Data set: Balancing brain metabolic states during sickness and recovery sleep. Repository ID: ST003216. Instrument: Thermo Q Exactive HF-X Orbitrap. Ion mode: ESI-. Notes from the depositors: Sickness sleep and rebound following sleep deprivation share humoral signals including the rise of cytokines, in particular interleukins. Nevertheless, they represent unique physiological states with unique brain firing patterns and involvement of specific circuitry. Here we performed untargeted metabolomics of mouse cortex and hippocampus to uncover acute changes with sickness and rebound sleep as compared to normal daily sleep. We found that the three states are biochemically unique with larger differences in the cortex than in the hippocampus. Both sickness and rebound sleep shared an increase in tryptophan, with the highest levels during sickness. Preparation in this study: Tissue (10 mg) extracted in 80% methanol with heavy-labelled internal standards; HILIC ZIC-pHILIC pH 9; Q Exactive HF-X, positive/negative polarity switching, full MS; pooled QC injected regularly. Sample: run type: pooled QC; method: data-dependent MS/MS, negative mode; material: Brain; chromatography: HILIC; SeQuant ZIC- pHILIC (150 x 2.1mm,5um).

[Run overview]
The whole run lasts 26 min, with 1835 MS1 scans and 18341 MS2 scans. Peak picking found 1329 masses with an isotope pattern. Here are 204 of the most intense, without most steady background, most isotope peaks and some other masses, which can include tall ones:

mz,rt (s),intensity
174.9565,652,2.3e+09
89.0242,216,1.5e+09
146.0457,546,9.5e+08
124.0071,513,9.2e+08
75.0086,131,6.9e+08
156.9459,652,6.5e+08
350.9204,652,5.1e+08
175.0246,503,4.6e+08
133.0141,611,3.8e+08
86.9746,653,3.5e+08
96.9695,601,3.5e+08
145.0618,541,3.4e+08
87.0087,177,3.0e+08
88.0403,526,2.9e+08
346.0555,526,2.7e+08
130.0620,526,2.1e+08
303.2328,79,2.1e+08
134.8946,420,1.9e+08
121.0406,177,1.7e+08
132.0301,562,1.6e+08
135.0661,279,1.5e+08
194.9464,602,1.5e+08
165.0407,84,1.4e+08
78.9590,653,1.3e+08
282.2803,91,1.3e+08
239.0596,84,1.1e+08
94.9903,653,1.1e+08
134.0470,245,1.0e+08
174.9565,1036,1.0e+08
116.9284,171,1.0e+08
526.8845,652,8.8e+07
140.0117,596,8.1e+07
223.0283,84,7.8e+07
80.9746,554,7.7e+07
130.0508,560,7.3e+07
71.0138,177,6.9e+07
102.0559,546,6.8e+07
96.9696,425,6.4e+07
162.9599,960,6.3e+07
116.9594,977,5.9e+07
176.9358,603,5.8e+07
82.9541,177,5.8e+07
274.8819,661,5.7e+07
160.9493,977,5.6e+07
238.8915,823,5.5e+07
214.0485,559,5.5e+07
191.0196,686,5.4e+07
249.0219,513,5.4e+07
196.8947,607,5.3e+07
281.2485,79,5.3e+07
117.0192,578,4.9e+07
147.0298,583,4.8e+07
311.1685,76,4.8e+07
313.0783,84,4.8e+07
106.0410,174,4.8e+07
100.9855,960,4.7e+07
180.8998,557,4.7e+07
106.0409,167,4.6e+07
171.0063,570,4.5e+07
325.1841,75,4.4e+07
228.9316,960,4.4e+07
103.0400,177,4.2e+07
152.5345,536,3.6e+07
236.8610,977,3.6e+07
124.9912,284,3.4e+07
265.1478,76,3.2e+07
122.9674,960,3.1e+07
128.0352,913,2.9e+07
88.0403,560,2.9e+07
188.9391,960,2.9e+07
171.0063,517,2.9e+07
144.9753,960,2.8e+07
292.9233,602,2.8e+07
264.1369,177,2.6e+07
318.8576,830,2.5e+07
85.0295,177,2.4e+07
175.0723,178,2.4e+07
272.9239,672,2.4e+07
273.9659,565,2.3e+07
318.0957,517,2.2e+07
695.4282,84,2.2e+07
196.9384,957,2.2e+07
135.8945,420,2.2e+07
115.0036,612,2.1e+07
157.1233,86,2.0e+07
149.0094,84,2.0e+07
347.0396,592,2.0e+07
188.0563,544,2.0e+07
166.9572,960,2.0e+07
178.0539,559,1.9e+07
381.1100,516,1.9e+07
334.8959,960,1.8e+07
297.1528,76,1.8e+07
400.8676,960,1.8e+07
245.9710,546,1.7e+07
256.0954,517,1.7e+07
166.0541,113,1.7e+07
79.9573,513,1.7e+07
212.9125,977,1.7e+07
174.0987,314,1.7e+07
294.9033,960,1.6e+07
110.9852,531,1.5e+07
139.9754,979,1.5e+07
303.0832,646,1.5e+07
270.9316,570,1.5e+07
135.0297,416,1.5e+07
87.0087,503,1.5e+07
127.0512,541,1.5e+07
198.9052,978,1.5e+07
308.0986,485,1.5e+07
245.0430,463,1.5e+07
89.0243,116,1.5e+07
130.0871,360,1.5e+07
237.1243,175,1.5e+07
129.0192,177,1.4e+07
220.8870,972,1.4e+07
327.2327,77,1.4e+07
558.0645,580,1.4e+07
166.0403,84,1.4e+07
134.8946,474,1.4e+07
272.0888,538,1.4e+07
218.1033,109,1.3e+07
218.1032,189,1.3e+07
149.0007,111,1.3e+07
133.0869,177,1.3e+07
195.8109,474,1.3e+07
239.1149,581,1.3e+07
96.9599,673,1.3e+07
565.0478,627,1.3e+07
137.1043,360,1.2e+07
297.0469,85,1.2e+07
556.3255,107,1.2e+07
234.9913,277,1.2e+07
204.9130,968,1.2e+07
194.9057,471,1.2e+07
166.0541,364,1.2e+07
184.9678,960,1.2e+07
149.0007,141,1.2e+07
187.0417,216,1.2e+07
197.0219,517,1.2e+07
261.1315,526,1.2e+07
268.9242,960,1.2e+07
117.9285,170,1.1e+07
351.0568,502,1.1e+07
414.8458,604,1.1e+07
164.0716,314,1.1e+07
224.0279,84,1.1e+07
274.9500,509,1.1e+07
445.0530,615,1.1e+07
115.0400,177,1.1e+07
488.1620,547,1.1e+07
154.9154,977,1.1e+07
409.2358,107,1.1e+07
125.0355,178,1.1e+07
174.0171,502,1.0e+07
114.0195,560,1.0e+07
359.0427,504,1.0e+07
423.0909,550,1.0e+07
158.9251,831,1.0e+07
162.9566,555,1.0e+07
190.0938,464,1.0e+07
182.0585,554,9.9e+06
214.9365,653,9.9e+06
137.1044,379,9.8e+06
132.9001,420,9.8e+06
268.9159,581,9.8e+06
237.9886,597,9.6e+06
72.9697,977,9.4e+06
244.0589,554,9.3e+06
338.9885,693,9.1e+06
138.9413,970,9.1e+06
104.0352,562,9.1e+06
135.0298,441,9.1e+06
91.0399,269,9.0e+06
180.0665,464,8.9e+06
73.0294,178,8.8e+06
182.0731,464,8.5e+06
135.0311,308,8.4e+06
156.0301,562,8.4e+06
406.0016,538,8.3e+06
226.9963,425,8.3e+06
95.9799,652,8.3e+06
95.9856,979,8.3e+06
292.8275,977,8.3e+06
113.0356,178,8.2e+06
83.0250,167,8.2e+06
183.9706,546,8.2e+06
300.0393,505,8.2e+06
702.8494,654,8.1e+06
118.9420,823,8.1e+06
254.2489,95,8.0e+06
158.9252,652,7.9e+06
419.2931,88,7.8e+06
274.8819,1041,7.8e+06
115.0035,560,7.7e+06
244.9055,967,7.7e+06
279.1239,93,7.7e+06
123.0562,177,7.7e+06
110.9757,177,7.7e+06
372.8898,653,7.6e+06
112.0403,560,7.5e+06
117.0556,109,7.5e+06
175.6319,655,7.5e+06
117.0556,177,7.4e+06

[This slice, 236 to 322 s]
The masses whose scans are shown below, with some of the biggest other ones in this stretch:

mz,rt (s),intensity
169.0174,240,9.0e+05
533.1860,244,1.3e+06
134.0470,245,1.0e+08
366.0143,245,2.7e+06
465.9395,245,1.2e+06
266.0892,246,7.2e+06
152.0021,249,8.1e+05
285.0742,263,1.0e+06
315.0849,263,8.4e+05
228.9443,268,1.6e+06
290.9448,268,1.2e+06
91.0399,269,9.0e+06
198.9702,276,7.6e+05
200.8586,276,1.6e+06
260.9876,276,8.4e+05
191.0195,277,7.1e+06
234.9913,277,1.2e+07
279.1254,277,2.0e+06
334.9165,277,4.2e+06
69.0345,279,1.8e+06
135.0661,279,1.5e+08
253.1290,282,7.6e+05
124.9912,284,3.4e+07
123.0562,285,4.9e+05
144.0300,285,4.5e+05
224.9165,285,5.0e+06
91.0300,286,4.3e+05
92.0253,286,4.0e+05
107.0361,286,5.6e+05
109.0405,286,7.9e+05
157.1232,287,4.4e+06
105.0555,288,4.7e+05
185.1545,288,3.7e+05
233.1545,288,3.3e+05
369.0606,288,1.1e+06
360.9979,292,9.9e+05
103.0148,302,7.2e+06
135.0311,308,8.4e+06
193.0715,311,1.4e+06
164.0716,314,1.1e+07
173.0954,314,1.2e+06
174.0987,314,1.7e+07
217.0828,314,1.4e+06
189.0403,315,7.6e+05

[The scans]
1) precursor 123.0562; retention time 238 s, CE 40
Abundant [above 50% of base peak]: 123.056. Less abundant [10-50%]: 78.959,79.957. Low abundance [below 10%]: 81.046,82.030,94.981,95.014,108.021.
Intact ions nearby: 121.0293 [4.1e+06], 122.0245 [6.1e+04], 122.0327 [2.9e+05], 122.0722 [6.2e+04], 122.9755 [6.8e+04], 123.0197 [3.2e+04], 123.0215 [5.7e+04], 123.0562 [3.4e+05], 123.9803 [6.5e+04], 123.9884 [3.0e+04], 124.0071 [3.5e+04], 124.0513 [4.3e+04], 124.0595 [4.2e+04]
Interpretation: C6H7N2O-; most likely C6H8N2O as [M-H]-. No structure assigned.

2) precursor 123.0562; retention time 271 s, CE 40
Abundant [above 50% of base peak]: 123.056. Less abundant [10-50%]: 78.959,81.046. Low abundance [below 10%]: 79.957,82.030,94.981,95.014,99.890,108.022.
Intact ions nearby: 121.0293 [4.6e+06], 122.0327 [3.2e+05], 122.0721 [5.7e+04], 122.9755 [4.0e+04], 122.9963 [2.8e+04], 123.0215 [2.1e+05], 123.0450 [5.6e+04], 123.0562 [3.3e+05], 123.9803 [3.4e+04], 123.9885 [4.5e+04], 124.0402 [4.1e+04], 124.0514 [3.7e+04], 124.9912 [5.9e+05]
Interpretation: C6H7N2O-; most likely C6H8N2O as [M-H]-. No structure assigned. The spectrum may be mixed.

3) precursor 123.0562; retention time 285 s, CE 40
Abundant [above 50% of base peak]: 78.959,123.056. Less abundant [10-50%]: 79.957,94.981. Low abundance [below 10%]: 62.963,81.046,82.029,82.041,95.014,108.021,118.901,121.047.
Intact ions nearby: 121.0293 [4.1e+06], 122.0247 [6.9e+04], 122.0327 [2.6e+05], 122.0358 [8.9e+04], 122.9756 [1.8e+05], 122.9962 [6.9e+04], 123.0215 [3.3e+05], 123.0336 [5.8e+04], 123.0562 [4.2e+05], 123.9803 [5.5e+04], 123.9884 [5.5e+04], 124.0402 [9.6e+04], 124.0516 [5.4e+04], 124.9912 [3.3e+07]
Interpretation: C6H7N2O-; most likely C6H8N2O as [M-H]-. No structure assigned. The spectrum may be mixed.

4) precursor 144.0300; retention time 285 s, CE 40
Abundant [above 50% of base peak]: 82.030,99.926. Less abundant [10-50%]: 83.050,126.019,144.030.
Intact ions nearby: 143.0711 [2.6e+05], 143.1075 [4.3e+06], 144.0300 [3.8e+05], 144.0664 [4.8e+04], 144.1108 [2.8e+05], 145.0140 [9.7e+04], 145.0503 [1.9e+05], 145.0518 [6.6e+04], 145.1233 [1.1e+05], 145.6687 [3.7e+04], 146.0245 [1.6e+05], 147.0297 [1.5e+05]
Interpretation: Composition C5H6NO4-; not identified further. (p = 0.97)

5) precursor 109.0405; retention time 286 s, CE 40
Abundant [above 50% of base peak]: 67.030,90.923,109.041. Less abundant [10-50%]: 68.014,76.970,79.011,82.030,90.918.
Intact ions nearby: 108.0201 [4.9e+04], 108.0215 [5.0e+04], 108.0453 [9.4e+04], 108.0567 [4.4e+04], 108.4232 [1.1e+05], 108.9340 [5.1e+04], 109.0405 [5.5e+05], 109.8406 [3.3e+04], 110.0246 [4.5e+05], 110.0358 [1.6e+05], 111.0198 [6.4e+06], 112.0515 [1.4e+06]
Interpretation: C5H5N2O-; most likely C5H6N2O as [M-H]-. No structure assigned. (p = 0.97)

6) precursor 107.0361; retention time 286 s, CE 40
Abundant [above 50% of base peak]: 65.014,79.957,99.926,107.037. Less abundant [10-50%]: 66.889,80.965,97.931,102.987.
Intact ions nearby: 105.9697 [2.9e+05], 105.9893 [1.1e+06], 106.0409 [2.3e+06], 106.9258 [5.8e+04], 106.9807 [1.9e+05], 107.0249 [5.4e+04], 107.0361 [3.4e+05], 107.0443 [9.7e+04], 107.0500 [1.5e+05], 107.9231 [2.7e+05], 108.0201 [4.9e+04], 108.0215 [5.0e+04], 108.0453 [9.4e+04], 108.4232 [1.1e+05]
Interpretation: Ion formula probably C4H3N4-. The spectrum may be mixed.

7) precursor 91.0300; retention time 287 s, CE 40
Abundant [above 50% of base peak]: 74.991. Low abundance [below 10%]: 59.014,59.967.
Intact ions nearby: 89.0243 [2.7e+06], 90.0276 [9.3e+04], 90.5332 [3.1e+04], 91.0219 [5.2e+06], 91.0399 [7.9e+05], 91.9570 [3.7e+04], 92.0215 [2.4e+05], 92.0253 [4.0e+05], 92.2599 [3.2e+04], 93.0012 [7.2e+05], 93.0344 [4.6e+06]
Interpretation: Ion formula probably C5H3N2-. Another ion of the same compound would help confirm this. Some main peaks are unassigned, so the spectrum may be mixed. The spectrum may be mixed.

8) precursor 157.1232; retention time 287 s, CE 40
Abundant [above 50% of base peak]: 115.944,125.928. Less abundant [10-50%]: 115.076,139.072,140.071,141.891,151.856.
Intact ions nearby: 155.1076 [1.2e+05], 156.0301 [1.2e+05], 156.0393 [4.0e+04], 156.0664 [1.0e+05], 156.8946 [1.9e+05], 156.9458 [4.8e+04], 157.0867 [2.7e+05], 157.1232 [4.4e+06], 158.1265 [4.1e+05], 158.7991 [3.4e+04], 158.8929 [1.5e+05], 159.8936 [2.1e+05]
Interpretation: Ion formula probably C9H17O2-. Some main peaks are unassigned, so the spectrum may be mixed.

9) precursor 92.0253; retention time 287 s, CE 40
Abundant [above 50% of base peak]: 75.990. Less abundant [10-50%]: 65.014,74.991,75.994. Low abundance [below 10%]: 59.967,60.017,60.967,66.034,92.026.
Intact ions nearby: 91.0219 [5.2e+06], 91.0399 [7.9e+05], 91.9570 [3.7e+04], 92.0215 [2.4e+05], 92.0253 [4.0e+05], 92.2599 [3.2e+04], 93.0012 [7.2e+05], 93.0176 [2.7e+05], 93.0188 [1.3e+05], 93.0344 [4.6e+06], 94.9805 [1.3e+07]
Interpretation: Ion formula probably C4H2N3-. The call may need more than this one scan. Some main peaks are unassigned, so the spectrum may be mixed.

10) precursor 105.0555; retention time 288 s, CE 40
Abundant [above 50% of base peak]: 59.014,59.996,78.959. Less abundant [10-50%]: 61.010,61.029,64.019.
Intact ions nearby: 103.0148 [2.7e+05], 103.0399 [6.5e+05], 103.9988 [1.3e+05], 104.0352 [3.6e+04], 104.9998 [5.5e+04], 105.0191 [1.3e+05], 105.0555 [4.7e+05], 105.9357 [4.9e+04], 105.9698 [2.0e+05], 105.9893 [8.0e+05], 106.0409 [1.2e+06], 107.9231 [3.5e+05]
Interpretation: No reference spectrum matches. No formula scored well. Losses from the precursor: C2H6O to 59.014. By mass alone: 61.029 C2H5O2-, 59.014 C2H3O2-.

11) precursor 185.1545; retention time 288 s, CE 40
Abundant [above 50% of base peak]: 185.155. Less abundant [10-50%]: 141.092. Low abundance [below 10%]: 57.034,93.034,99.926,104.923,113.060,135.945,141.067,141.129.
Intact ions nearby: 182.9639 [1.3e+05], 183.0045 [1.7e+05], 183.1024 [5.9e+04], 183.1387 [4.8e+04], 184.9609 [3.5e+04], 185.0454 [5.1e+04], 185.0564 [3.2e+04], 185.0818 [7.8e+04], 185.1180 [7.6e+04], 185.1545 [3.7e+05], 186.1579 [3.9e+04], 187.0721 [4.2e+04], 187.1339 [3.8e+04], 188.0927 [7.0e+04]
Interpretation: Composition C11H21O2-; not identified further. (p = 0.95)

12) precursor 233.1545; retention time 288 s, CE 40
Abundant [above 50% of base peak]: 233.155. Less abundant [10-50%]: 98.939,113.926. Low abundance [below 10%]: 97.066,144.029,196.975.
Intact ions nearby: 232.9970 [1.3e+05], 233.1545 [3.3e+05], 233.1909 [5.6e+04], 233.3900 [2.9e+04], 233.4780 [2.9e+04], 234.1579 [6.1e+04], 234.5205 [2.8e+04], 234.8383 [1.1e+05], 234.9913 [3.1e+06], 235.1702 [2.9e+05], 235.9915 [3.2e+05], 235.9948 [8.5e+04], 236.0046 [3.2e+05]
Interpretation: Ion formula probably C15H21O2-. A better scan would help confirm this.

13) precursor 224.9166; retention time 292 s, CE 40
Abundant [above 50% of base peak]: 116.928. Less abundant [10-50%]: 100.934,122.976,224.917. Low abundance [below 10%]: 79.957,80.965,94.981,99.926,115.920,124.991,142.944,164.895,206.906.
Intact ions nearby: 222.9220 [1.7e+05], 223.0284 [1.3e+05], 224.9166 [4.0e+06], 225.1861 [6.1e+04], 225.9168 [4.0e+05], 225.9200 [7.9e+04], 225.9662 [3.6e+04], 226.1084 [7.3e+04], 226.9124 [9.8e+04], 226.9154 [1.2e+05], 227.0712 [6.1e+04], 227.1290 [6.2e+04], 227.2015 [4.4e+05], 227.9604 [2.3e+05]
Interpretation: Likely inorganic or metal-containing ion. (p = 0.80)

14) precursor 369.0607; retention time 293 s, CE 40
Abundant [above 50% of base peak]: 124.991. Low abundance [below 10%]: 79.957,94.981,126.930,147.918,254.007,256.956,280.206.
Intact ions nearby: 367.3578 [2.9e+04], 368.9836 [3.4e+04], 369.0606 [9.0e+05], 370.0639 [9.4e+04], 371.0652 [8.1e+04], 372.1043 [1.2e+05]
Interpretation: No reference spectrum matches. Tentative formulas, best first: C11H17N2O10S- 0.25.

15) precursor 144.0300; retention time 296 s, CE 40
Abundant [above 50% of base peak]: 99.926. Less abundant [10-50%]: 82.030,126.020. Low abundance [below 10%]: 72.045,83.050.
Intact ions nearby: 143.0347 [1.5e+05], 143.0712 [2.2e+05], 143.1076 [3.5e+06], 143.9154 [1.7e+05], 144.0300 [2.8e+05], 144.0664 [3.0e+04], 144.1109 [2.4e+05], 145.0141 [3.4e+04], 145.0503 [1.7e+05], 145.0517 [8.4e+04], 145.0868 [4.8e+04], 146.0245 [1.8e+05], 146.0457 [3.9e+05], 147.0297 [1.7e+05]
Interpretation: Composition C5H6NO4-; not identified further. The spectrum may be mixed.

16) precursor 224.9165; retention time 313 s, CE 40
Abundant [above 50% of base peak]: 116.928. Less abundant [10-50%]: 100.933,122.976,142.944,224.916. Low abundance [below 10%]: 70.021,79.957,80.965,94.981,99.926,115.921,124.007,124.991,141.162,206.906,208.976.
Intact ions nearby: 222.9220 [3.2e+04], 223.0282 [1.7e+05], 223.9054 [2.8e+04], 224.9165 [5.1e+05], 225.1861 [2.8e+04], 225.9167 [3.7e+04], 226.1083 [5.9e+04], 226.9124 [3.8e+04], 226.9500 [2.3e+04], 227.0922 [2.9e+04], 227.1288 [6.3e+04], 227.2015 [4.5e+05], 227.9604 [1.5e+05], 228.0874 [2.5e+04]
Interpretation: Likely inorganic or metal-containing ion. (p = 0.80)

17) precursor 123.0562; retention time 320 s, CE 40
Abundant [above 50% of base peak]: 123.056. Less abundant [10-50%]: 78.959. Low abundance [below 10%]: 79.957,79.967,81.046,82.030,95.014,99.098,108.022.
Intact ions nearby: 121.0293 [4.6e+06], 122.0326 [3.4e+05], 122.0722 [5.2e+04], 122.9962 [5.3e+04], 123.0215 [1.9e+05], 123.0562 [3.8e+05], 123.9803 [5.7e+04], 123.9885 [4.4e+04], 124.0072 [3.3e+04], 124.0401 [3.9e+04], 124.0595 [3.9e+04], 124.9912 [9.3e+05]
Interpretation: C6H7N2O-; most likely C6H8N2O as [M-H]-. No structure assigned.

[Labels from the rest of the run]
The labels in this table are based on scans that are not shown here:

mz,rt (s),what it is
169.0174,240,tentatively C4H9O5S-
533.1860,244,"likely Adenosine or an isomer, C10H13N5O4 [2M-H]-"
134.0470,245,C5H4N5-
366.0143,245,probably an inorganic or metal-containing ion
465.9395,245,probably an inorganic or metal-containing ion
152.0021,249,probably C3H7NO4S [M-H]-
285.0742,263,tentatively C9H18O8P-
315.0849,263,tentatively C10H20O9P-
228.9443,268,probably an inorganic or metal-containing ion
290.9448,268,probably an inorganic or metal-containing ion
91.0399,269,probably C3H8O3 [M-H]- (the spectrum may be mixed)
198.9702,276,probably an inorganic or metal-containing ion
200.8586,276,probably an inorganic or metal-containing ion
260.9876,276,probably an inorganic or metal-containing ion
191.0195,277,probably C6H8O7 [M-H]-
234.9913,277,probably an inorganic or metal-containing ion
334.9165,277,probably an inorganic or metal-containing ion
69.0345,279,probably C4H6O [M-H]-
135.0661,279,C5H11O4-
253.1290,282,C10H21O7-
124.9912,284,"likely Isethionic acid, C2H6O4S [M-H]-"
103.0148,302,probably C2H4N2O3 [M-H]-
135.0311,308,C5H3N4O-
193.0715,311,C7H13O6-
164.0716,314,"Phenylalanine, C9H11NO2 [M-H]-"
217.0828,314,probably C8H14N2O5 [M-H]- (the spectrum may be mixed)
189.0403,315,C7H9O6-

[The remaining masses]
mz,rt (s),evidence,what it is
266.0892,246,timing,probably [M-H]- of the molecule that gives 533.1860 (likely Adenosine or an isomer)
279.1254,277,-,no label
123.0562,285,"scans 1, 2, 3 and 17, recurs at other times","probably C6H8N2O [M-H]- (perhaps background, or a peak's tail)"
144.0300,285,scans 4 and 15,C5H6NO4-
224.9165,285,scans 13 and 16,probably an inorganic or metal-containing ion
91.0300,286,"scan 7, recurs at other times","tentatively C5H3N2- (the spectrum may be mixed) (perhaps background, or a peak's tail)"
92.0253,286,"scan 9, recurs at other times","tentatively C4H2N3- (the spectrum may be mixed) (perhaps background, or a peak's tail)"
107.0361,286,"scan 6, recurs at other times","tentatively C4H3N4- (the spectrum may be mixed) (perhaps background, or a peak's tail)"
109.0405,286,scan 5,probably C5H6N2O [M-H]-
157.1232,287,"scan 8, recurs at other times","tentatively C9H17O2- (the spectrum may be mixed) (perhaps background, or a peak's tail)"
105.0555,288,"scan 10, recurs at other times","no label (perhaps background, or a peak's tail)"
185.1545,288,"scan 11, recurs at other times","C11H21O2- (perhaps background, or a peak's tail)"
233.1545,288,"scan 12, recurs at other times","tentatively C15H21O2- (perhaps background, or a peak's tail)"
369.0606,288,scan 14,no label
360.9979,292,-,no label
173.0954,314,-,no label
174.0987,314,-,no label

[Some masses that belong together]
- At 244 s, 2 masses probably come from one molecule, likely Adenosine or an isomer (C10H13N5O4): 533.1860 [2M-H]- and 266.0892 [M-H]-.